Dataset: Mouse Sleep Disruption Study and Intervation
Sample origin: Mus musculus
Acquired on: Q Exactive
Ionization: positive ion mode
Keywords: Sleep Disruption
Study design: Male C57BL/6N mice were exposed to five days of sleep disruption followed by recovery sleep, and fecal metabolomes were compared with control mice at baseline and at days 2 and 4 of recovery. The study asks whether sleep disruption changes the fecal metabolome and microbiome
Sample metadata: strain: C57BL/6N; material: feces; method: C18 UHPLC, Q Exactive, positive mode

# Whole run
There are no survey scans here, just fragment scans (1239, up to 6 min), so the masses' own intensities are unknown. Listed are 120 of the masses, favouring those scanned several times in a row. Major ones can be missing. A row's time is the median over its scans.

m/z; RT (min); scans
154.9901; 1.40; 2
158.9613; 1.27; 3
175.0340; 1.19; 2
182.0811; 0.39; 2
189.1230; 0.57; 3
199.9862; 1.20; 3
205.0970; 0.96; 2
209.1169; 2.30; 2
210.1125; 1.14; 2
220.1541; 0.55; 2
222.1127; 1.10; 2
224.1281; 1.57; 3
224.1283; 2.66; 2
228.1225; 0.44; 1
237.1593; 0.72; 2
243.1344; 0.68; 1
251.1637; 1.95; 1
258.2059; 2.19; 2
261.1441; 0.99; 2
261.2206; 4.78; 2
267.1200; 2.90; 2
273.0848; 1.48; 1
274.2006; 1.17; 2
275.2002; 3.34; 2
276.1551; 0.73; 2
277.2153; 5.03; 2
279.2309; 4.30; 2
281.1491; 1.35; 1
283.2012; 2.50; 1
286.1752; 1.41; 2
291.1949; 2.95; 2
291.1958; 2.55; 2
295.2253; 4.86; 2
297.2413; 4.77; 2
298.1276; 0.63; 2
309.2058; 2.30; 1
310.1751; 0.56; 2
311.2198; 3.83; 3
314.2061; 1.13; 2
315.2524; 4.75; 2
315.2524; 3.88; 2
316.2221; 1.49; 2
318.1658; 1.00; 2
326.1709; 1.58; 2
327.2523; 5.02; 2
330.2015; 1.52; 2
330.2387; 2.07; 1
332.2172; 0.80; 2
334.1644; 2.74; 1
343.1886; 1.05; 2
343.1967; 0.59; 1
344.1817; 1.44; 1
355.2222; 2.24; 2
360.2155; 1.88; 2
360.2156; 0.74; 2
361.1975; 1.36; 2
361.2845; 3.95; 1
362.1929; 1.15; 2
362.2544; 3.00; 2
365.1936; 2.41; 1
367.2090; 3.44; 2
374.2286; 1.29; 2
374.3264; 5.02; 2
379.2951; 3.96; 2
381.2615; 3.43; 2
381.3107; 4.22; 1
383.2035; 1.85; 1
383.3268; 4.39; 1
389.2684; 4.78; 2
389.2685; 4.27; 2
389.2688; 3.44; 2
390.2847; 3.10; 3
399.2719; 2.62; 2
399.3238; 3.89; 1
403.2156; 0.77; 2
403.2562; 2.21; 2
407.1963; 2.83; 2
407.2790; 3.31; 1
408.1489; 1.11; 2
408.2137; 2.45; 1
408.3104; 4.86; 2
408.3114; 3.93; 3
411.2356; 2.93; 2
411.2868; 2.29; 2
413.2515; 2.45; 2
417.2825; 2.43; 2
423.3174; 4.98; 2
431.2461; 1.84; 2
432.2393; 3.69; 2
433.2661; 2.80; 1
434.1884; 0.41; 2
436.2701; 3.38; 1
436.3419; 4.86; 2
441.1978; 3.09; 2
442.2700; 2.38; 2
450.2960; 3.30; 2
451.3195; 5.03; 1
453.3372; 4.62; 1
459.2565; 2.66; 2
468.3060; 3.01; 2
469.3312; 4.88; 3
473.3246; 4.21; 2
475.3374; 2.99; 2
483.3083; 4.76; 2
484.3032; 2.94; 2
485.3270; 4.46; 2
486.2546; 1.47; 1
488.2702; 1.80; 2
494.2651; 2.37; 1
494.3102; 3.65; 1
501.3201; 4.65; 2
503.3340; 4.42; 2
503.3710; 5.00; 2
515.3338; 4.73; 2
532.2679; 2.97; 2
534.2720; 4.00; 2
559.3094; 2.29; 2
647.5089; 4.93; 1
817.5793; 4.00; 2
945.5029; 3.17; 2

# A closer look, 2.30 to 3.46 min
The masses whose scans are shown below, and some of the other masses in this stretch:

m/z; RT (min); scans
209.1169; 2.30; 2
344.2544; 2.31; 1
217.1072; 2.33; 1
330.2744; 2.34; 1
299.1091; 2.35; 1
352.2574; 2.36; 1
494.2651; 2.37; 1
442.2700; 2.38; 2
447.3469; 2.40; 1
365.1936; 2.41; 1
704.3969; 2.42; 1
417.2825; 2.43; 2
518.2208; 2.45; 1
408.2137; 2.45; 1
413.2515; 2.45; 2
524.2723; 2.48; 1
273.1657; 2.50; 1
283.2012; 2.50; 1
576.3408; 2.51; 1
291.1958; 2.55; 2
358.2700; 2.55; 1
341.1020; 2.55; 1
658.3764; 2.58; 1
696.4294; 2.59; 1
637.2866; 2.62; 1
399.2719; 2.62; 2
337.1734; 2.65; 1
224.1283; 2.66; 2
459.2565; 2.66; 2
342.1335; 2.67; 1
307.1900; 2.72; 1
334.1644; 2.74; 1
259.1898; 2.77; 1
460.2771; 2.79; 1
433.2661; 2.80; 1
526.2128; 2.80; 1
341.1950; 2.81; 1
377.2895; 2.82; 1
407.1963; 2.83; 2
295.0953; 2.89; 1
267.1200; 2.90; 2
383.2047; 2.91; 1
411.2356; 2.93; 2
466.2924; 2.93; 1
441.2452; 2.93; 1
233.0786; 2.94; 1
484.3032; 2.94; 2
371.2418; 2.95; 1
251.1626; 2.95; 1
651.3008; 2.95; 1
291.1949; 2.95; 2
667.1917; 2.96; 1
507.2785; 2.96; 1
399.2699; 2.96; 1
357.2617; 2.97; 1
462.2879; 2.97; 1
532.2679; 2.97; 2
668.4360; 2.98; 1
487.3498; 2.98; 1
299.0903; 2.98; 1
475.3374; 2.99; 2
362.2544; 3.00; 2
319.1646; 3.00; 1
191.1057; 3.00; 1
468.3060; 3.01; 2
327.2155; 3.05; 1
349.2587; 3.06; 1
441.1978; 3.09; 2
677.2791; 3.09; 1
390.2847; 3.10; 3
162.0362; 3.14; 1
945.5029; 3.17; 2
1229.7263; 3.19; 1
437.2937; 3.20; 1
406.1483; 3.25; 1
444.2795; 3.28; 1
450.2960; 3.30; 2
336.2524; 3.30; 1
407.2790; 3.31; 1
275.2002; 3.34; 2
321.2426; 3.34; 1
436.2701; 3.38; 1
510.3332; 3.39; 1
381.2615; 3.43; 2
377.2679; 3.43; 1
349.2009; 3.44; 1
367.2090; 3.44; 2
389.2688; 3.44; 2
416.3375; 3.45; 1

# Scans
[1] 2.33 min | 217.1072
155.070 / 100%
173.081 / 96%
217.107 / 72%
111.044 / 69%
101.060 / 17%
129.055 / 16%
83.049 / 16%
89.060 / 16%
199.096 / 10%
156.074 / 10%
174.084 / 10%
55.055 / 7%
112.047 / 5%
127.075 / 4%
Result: Composition C10H17O5+; not identified further.
Peak formulas, by exact mass:
55.055 C4H7+
83.049 C5H7O+
89.060 C4H9O2+
101.060 C5H9O2+
111.044 C6H7O2+
127.075 C7H11O2+
129.055 C6H9O3+
155.070 C8H11O3+
173.081 C8H13O4+
199.096 C10H15O4+
217.107 precursor

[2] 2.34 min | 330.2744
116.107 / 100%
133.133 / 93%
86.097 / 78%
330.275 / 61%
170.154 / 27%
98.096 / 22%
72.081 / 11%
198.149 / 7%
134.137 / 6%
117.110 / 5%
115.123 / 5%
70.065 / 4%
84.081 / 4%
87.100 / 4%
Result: C17H36N3O3+; most likely C17H35N3O3 as [M+H]+. No structure assigned. Class: Carboxylic acids and derivatives.
Peak formulas, by exact mass:
70.065 C4H8N+
72.081 C4H10N+
84.081 C5H10N+
86.097 C5H12N+
98.096 C6H12N+
115.123 C6H15N2+
116.107 C6H14NO+
133.133 C6H17N2O+
170.154 C10H20NO+
198.149 C11H20NO2+
330.275 precursor

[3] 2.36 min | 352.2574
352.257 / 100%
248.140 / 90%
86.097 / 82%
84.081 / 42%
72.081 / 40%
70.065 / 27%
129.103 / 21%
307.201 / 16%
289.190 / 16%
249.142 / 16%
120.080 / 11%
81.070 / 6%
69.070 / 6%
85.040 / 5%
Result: Appears at about the same time as scan 2, and together they fit one molecule, C17H35N3O3, as [M+H]+ there and [M+Na]+ here. That would make the ion C17H35N3NaO3+.
Peak formulas, by exact mass:
69.070 C5H9+
70.065 C4H8N+
72.081 C4H10N+
81.070 C6H9+
84.081 C5H10N+
85.040 C3H5N2O+
86.097 C5H12N+
120.080 C8H10N+
129.103 C6H13N2O+
307.201 C15H28N2NaO3+
352.257 precursor

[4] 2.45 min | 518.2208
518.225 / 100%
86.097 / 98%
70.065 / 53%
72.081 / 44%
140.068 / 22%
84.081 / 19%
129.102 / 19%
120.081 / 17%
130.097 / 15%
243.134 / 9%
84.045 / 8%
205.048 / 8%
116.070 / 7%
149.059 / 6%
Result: Composition C22H33N5NaO8+; not identified further. This ion alone may not settle the call.
Peak formulas, by exact mass:
70.065 C4H8N+
72.081 C4H10N+
84.045 C4H6NO+
84.081 C5H10N+
86.097 C5H12N+
116.070 C5H10NO2+
120.081 C8H10N+
129.102 C6H13N2O+
130.097 C5H12N3O+
140.068 C5H11NNaO2+
149.059 C9H9O2+
518.225 precursor

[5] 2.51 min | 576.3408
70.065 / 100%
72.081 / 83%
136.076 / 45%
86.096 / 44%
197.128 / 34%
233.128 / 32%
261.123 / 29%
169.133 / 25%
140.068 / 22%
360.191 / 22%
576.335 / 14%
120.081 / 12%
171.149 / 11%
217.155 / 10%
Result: C29H46N5O7+; most likely C29H45N5O7 as [M+H]+. No structure assigned. Class: Polypeptides.
Structure candidates for C29H45N5O7 [M+H]+, most likely first:
CC(C)C(NC(=O)C(NC(=O)C(NC(=O)C1CCCN1C(=O)C(N)Cc1ccc(O)cc1)C(C)C)C(C)C)C(=O)O (in silico) (0.22)
none of these (0.78)
Peak formulas, by exact mass:
70.065 C4H8N+
72.081 C4H10N+
86.096 C5H12N+
120.081 C8H10N+
136.076 C8H10NO+
140.068 C5H8N4O+•
169.133 C9H17N2O+
171.149 C9H19N2O+
197.128 C10H17N2O2+
217.155 C10H21N2O3+
233.128 C13H17N2O2+
261.123 C14H17N2O3+
360.191 C19H26N3O4+
576.335 precursor

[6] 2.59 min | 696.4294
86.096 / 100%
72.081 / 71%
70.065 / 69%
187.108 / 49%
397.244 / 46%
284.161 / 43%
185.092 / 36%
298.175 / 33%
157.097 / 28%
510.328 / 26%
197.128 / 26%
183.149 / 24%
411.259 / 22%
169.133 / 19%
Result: C33H58N7O9+; most likely C33H57N7O9 as [M+H]+. No structure assigned. Class: Polypeptides.
Peak formulas, by exact mass:
70.065 C4H8N+
72.081 C4H10N+
86.096 C5H12N+
157.097 C7H13N2O2+
169.133 C9H17N2O+
183.149 C10H19N2O+
185.092 C8H13N2O3+
187.108 C8H15N2O3+
197.128 C10H17N2O2+
510.328 C25H44N5O6+

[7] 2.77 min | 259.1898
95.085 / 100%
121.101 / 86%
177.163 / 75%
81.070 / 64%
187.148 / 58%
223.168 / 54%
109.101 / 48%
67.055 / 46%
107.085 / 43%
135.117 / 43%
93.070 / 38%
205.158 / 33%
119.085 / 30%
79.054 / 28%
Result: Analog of 8-hydroxy-8-(3-octyloxiran-2-yl)octanoic acid (CCCCCCCCC1OC1C(O)CCCCCCC(=O)O); mass difference -56.0626, -C4H8. 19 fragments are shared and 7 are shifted. Ion C14H27O4+, neutral C14H26O4. The link is tentative.
Peak formulas, by exact mass:
67.055 C5H7+
79.054 C6H7+
81.070 C6H9+
93.070 C7H9+
95.085 C7H11+
107.085 C8H11+
109.101 C8H13+
119.085 C9H11+
121.101 C9H13+
135.117 C10H15+
177.163 C13H21+
187.148 C14H19+
205.158 C14H21O+
223.168 C14H23O2+

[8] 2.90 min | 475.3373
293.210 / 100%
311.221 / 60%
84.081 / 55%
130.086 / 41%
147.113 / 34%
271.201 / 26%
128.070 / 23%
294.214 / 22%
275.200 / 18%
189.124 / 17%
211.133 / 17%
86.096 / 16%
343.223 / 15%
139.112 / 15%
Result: Ion formula probably C24H47N2O7+.
Peak formulas, by exact mass:
84.081 C5H10N+
86.096 C5H12N+
128.070 C6H10NO2+
130.086 C6H12NO2+
139.112 C9H15O+
147.113 C6H15N2O2+
189.124 C8H17N2O3+
211.133 C12H19O3+
271.201 C14H27N2O3+
311.221 C18H31O4+
343.223 C17H31N2O5+

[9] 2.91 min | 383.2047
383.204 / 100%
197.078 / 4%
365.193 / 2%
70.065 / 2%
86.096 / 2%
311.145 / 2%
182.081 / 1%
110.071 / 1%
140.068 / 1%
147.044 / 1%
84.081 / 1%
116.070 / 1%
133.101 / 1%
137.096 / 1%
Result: Losses from the precursor: H2O to 365.193. Small ions: 133.101 C10H13+, 116.070 C5H10NO2+, 86.096 C5H12N+, 84.081 C5H10N+, 70.065 C4H8N+. Ranked ion formulas (unconfirmed): C14H32N4O6P+, score 0.12.

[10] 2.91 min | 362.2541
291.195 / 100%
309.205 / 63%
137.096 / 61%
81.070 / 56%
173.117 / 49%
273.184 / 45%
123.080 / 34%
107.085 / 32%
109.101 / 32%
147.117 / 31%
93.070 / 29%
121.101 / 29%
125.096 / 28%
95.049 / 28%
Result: C18H36NO6+; most likely C18H32O6 as [M+NH4]+. No structure assigned.
Structure candidates for C18H32O6 [M+NH4]+, most likely first:
delta14-10-PhytoF, CCC(O)C=CC1OC(C(O)CCCCCCCC(=O)O)CC1O (0.13)
delta14-9-PhytoF, CCC(O)C=CC(O)C1CC(O)C(CCCCCCCC(=O)O)O1 (0.09)
delta10-13-PhytoF, CCC1OC(C(O)C=CC(O)CCCCCCCC(=O)O)CC1O (0.04)
FA 18:2+4O, CCC(O)C1CC(O)C(C=CC(O)CCCCCCCC(=O)O)O1 (0.04)
none of these (0.70)
Peak formulas, by exact mass:
81.070 C6H9+
93.070 C7H9+
95.049 C6H7O+
107.085 C8H11+
109.101 C8H13+
121.101 C9H13+
123.080 C8H11O+
125.096 C8H13O+
137.096 C9H13O+
147.117 C11H15+
173.117 C9H17O3+
273.184 C18H25O2+
291.195 C18H27O3+
309.205 C18H29O4+

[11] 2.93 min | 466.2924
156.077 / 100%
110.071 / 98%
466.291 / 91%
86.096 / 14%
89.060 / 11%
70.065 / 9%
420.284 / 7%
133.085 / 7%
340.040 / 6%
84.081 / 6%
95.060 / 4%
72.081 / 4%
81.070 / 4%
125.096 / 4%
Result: Ion formula probably C24H40N3O6+.
Peak formulas, by exact mass:
70.065 C4H8N+
84.081 C5H10N+
86.096 C5H12N+
95.060 C5H7N2+
110.071 C5H8N3+
156.077 C6H10N3O2+
420.284 C23H38N3O4+
466.291 precursor

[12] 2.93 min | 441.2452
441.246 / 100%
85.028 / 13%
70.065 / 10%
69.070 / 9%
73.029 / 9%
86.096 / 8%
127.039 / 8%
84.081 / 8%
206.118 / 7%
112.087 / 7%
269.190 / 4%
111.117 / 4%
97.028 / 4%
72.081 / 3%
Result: Small ions: 111.117 C8H15+, 86.096 C5H12N+, 85.028 C4H5O2+, 84.081 C5H10N+, 73.029 C3H5O2+, 72.081 C4H10N+, 70.065 C4H8N+, 69.070 C5H9+.

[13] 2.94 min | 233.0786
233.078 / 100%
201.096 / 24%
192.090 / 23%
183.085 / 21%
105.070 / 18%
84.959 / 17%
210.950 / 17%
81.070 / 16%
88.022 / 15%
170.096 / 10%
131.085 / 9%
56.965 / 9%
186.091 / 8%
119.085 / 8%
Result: Ion formula probably C11H14NaO4+. A better scan would help confirm this.

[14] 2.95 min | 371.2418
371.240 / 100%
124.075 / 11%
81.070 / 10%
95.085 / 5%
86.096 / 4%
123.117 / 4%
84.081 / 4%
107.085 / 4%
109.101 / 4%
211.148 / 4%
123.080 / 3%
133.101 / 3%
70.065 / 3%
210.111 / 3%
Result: Small ions: 133.101 C10H13+, 123.117 C9H15+, 109.101 C8H13+, 107.085 C8H11+, 95.085 C7H11+, 86.096 C5H12N+, 84.081 C5H10N+, 81.070 C6H9+, 70.065 C4H8N+.

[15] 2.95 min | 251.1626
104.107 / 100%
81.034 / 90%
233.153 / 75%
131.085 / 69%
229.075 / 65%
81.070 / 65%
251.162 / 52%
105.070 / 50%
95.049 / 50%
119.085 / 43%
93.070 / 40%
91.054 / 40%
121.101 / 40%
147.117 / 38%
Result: Losses from the precursor: H2O to 233.153. Small ions: 147.117 C11H15+, 131.085 C10H11+, 121.101 C9H13+, 119.085 C9H11+, 105.070 C8H9+, 104.107 C5H14NO+, 93.070 C7H9+, 91.054 C7H7+, 81.070 C6H9+.

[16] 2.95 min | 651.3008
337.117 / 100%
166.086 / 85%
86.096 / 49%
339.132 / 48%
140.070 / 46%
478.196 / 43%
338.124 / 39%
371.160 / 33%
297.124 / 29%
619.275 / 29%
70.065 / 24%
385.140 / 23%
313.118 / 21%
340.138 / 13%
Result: C34H43N4O9+; most likely C34H42N4O9 as [M+H]+. No structure assigned.
Peak formulas, by exact mass:
70.065 C4H8N+
86.096 C5H12N+
140.070 C7H10NO2+
166.086 C9H12NO2+
297.124 C17H17N2O3+
313.118 C17H17N2O4+
337.117 C19H17N2O4+
338.124 C16H20NO7+
340.138 C16H22NO7+
371.160 C20H23N2O5+
385.140 C20H21N2O6+
478.196 C26H28N3O6+
619.275 C33H39N4O8+

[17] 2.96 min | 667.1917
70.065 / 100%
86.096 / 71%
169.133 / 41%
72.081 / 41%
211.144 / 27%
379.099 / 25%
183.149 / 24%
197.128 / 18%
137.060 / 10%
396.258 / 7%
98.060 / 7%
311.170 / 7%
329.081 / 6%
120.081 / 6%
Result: Small ions: 120.081 C8H10N+, 86.096 C5H12N+, 72.081 C4H10N+, 70.065 C4H8N+.

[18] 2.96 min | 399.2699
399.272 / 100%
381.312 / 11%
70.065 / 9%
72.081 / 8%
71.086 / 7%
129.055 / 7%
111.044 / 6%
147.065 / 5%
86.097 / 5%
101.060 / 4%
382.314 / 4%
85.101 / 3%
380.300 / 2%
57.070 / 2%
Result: Small ions: 86.097 C5H12N+, 85.101 C6H13+, 72.081 C4H10N+, 71.086 C5H11+, 70.065 C4H8N+, 57.070 C4H9+.

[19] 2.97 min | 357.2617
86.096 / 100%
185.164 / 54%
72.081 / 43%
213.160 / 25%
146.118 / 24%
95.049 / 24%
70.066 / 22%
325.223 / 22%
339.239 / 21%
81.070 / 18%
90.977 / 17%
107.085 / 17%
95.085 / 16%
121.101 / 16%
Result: Small ions: 121.101 C9H13+, 107.085 C8H11+, 95.085 C7H11+, 86.096 C5H12N+, 81.070 C6H9+, 72.081 C4H10N+, 70.066 C4H8N+.

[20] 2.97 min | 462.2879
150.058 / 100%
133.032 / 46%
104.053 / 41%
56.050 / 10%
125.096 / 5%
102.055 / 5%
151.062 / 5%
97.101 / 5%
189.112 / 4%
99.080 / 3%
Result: Ion formula probably C23H44NO6S+.
Peak formulas, by exact mass:
56.050 C3H6N+
97.101 C7H13+
102.055 C4H8NO2+
104.053 C4H10NS+
125.096 C8H13O+
133.032 C5H9O2S+
150.058 C5H12NO2S+
189.112 C9H17O4+

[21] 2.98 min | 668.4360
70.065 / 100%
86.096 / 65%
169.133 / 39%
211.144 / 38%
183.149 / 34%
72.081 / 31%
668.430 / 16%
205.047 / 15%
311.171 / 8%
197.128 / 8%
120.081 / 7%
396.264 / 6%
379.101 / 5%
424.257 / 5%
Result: [M+H]+ of C32H57N7O8; a weak lead is CCC(C)C(N)C(=O)N1CCCC1C(=O)NC(C(=O)NCC(=O)NC(CC(C)C)C(=O)NC(C(=O)NCC(=O)O)C(C)CC)C(C)C or something close to it.
Peak formulas, by exact mass:
70.065 C4H8N+
72.081 C4H10N+
86.096 C5H12N+
120.081 C8H10N+
169.133 C9H17N2O+
183.149 C10H19N2O+
197.128 C10H17N2O2+
205.047 C7H5N6O2+
211.144 C11H19N2O2+
424.257 C20H34N5O5+
668.430 precursor

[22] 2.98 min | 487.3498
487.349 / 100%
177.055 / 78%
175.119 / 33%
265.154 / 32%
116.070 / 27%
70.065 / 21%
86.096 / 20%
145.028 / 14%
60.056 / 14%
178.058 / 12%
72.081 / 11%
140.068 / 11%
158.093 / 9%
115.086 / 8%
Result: [M+Na]+ of C27H48N2O4; probably 1,3-diaminopropane-CA, CC(CCC(=O)NCCCN)C1CCC2C3C(O)CC4CC(O)CCC4(C)C3CC(O)C12C or a near isomer. Class: Steroids and steroid derivatives. This ion alone may not settle the call.
Peak formulas, by exact mass:
70.065 C4H8N+
72.081 C4H10N+
86.096 C5H12N+
115.086 C5H11N2O+
116.070 C5H10NO2+
140.068 C5H11NNaO2+
145.028 C9H5O2+
177.055 C10H9O3+
265.154 C14H21N2O3+
487.349 precursor

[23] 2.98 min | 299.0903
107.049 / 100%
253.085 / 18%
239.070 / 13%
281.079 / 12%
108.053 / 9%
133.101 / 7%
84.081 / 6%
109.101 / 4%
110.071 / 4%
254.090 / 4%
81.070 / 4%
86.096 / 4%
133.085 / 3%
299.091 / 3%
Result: C17H15O5+; most likely C17H14O5 as [M+H]+. No structure assigned.
Structure candidates for C17H14O5 [M+H]+, most likely first:
O=C1C=C(c2ccc(O)cc2O)C(Cc2ccc(O)cc2)O1 (0.50)
Eutypoid D, O=C1OCC(Cc2ccc(O)cc2)=C1c1cc(O)cc(O)c1 (0.04)
O=C(O)C=C1c2ccc(O)cc2OC1Cc1ccc(O)cc1 (0.04)
none of these (0.42)
Peak formulas, by exact mass:
107.049 C7H7O+
239.070 C15H11O3+
253.085 C16H13O3+
299.091 precursor

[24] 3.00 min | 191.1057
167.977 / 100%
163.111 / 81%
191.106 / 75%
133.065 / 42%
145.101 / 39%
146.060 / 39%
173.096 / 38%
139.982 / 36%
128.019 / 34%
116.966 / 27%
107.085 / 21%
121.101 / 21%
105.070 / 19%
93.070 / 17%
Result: Composition C12H15O2+; not identified further.
Peak formulas, by exact mass:
93.070 C7H9+
105.070 C8H9+
107.085 C8H11+
121.101 C9H13+
133.065 C9H9O+
145.101 C11H13+
163.111 C11H15O+
173.096 C12H13O+
191.106 precursor

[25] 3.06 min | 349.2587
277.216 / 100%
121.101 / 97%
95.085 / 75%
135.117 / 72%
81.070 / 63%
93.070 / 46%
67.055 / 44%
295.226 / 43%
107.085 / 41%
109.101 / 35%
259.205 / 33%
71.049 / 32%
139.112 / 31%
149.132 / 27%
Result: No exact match. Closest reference: FA 18:1;O2 ([M+H]+ 315.2530), shifted by +34.0055 (+H2O2). (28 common, 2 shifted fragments) Likely C18H36O6, observed as [M+H]+. Treat the relationship as a lead only.
Peak formulas, by exact mass:
67.055 C5H7+
71.049 C4H7O+
81.070 C6H9+
93.070 C7H9+
95.085 C7H11+
107.085 C8H11+
109.101 C8H13+
121.101 C9H13+
135.117 C10H15+
139.112 C9H15O+
149.132 C11H17+
295.226 C18H31O3+

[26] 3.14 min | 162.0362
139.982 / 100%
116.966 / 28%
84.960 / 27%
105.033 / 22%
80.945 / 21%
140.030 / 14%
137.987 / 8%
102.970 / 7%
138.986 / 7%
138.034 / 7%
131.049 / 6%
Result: Likely inorganic or metal-containing ion.

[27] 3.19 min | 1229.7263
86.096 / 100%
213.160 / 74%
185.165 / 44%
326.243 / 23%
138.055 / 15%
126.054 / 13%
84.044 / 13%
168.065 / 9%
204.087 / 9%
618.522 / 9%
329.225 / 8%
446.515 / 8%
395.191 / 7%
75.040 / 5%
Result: Small ions: 86.096 C5H12N+, 84.044 C4H6NO+.

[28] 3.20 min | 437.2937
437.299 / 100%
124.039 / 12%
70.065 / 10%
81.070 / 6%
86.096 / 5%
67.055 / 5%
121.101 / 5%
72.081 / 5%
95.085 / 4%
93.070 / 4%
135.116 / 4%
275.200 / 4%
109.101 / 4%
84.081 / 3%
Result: Small ions: 135.116 C10H15+, 121.101 C9H13+, 109.101 C8H13+, 95.085 C7H11+, 93.070 C7H9+, 86.096 C5H12N+, 84.081 C5H10N+, 81.070 C6H9+, 72.081 C4H10N+, 70.065 C4H8N+, 67.055 C5H7+.

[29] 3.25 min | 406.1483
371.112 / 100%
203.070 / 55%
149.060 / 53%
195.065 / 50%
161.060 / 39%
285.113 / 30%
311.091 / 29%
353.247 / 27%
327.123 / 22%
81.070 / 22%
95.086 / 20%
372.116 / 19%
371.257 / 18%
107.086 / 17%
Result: C20H24NO8+; most likely C20H20O8 as [M+NH4]+. No structure assigned. A better scan would help confirm this.
Peak formulas, by exact mass:
81.070 C6H9+
95.086 C7H11+
107.086 C8H11+
149.060 C9H9O2+
161.060 C10H9O2+
195.065 C10H11O4+
203.070 C12H11O3+
285.113 C17H17O4+
311.091 C18H15O5+
327.123 C19H19O5+
371.112 C20H19O7+

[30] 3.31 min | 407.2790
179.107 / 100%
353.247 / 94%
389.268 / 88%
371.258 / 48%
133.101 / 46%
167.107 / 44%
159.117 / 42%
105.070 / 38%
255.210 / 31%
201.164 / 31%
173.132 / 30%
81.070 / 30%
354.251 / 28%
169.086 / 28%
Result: Formula only (level 4): ion C24H39O5+; adduct uncertain.
Peak formulas, by exact mass:
81.070 C6H9+
105.070 C8H9+
133.101 C10H13+
159.117 C12H15+
167.107 C10H15O2+
169.086 C9H13O3+
173.132 C13H17+
179.107 C11H15O2+
201.164 C15H21+
255.210 C19H27+
353.247 C24H33O2+
371.258 C24H35O3+
389.268 C24H37O4+

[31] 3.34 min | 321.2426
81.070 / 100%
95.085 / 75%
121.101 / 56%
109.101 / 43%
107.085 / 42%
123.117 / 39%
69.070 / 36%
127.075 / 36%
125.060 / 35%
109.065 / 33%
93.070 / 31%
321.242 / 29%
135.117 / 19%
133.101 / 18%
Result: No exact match. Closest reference: FA 18:2;O ([M+H-H2O]+ 279.2319), shifted by +42.0106 (+C2H2O). (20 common, 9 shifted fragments) That gives C20H33O3+. The formula is firmer than the structure.
Peak formulas, by exact mass:
69.070 C5H9+
81.070 C6H9+
93.070 C7H9+
95.085 C7H11+
107.085 C8H11+
109.065 C7H9O+
109.101 C8H13+
121.101 C9H13+
123.117 C9H15+
125.060 C7H9O2+
127.075 C7H11O2+
133.101 C10H13+
135.117 C10H15+
321.242 precursor

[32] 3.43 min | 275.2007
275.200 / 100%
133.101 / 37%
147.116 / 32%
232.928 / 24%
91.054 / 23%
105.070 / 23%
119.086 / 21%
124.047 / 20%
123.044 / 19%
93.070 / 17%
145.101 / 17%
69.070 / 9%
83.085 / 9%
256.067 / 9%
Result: Small ions: 147.116 C11H15+, 145.101 C11H13+, 133.101 C10H13+, 119.086 C9H11+, 105.070 C8H9+, 93.070 C7H9+, 91.054 C7H7+, 83.085 C6H11+, 69.070 C5H9+.

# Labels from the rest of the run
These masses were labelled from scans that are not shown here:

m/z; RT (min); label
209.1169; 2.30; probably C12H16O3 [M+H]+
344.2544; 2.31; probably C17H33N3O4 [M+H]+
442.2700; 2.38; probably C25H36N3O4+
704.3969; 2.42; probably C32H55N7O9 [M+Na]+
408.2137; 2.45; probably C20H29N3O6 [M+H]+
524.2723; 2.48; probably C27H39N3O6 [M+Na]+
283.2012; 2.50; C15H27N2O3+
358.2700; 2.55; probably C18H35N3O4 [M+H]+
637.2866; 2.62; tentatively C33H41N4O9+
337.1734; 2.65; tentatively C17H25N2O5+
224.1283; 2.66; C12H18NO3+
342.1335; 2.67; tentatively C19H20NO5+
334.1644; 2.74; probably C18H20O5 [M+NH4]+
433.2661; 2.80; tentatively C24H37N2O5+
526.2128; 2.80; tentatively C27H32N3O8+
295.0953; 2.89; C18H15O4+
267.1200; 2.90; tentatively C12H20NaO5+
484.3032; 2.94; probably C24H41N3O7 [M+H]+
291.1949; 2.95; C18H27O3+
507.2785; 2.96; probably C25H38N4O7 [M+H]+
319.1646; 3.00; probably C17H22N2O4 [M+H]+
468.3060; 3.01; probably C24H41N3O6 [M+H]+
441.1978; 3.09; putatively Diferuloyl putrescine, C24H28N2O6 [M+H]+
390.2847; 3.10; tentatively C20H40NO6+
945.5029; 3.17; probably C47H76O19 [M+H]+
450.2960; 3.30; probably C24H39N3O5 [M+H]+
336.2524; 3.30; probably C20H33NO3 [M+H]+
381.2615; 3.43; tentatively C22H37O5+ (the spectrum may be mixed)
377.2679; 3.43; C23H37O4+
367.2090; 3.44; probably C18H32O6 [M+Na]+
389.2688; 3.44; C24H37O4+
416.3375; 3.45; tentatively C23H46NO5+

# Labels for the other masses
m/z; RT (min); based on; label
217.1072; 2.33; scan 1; C10H17O5+
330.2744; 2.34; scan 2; probably C17H35N3O3 [M+H]+
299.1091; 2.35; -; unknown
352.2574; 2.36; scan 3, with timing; probably [M+Na]+ of the molecule that gives 330.2744 (C17H35N3O3)
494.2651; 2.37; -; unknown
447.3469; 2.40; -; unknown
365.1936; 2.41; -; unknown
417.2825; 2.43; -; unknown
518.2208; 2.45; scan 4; probably C22H33N5NaO8+
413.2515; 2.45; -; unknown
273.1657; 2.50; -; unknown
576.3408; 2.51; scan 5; probably C29H45N5O7 [M+H]+
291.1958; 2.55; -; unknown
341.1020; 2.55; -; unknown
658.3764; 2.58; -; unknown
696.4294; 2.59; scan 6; probably C33H57N7O9 [M+H]+
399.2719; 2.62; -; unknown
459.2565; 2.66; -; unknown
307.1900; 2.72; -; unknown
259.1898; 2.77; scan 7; C14H27O4+
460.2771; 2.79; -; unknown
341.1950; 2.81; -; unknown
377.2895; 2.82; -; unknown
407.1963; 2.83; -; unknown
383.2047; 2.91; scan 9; unknown
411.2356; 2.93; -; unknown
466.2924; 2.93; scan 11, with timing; probably [M+H-H2O]+ of the molecule that gives 484.3032 (C24H41N3O7)
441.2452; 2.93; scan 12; unknown
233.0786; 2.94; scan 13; tentatively C11H14NaO4+
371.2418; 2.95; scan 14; unknown
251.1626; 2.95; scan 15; unknown
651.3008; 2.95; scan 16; probably C34H42N4O9 [M+H]+
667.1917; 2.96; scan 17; unknown
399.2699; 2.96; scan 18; unknown
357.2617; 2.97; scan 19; unknown
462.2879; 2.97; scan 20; tentatively C23H44NO6S+
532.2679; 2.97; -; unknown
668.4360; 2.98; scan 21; tentatively CCC(C)C(N)C(=O)N1CCCC1C(=O)NC(C(=O)NCC(=O)NC(CC(C)C)C(=O)NC(C(=O)NCC(=O)O)C(C)CC)C(C)C or an isomer, C32H57N7O8 [M+H]+
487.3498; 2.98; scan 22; likely 1,3-diaminopropane-CA or an isomer, C27H48N2O4 [M+Na]+
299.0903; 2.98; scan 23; probably C17H14O5 [M+H]+
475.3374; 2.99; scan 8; tentatively C24H47N2O7+
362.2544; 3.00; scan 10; probably C18H32O6 [M+NH4]+
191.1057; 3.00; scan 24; C12H15O2+
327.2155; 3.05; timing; probably [M+H-H2O]+ of the molecule that gives 362.2544 (C18H32O6)
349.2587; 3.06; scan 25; probably C18H36O6 [M+H]+
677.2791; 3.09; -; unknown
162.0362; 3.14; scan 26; probably an inorganic or metal-containing ion
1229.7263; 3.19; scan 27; unknown
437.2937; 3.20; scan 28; unknown
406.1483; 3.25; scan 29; probably C20H20O8 [M+NH4]+
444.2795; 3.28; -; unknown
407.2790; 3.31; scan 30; C24H39O5+
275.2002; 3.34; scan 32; unknown
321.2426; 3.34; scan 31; C20H33O3+
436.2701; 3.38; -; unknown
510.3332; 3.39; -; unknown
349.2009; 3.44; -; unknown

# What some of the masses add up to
- At 2.34 min, 2 masses probably come from one molecule, C17H35N3O3: 330.2744 [M+H]+ and 352.2574 [M+Na]+.
- At 2.94 min, 2 masses probably come from one molecule, C24H41N3O7: 484.3032 [M+H]+ and 466.2924 [M+H-H2O]+.
- At 3.00 min, 2 masses probably come from one molecule, C18H32O6: 362.2544 [M+NH4]+ and 327.2155 [M+H-H2O]+.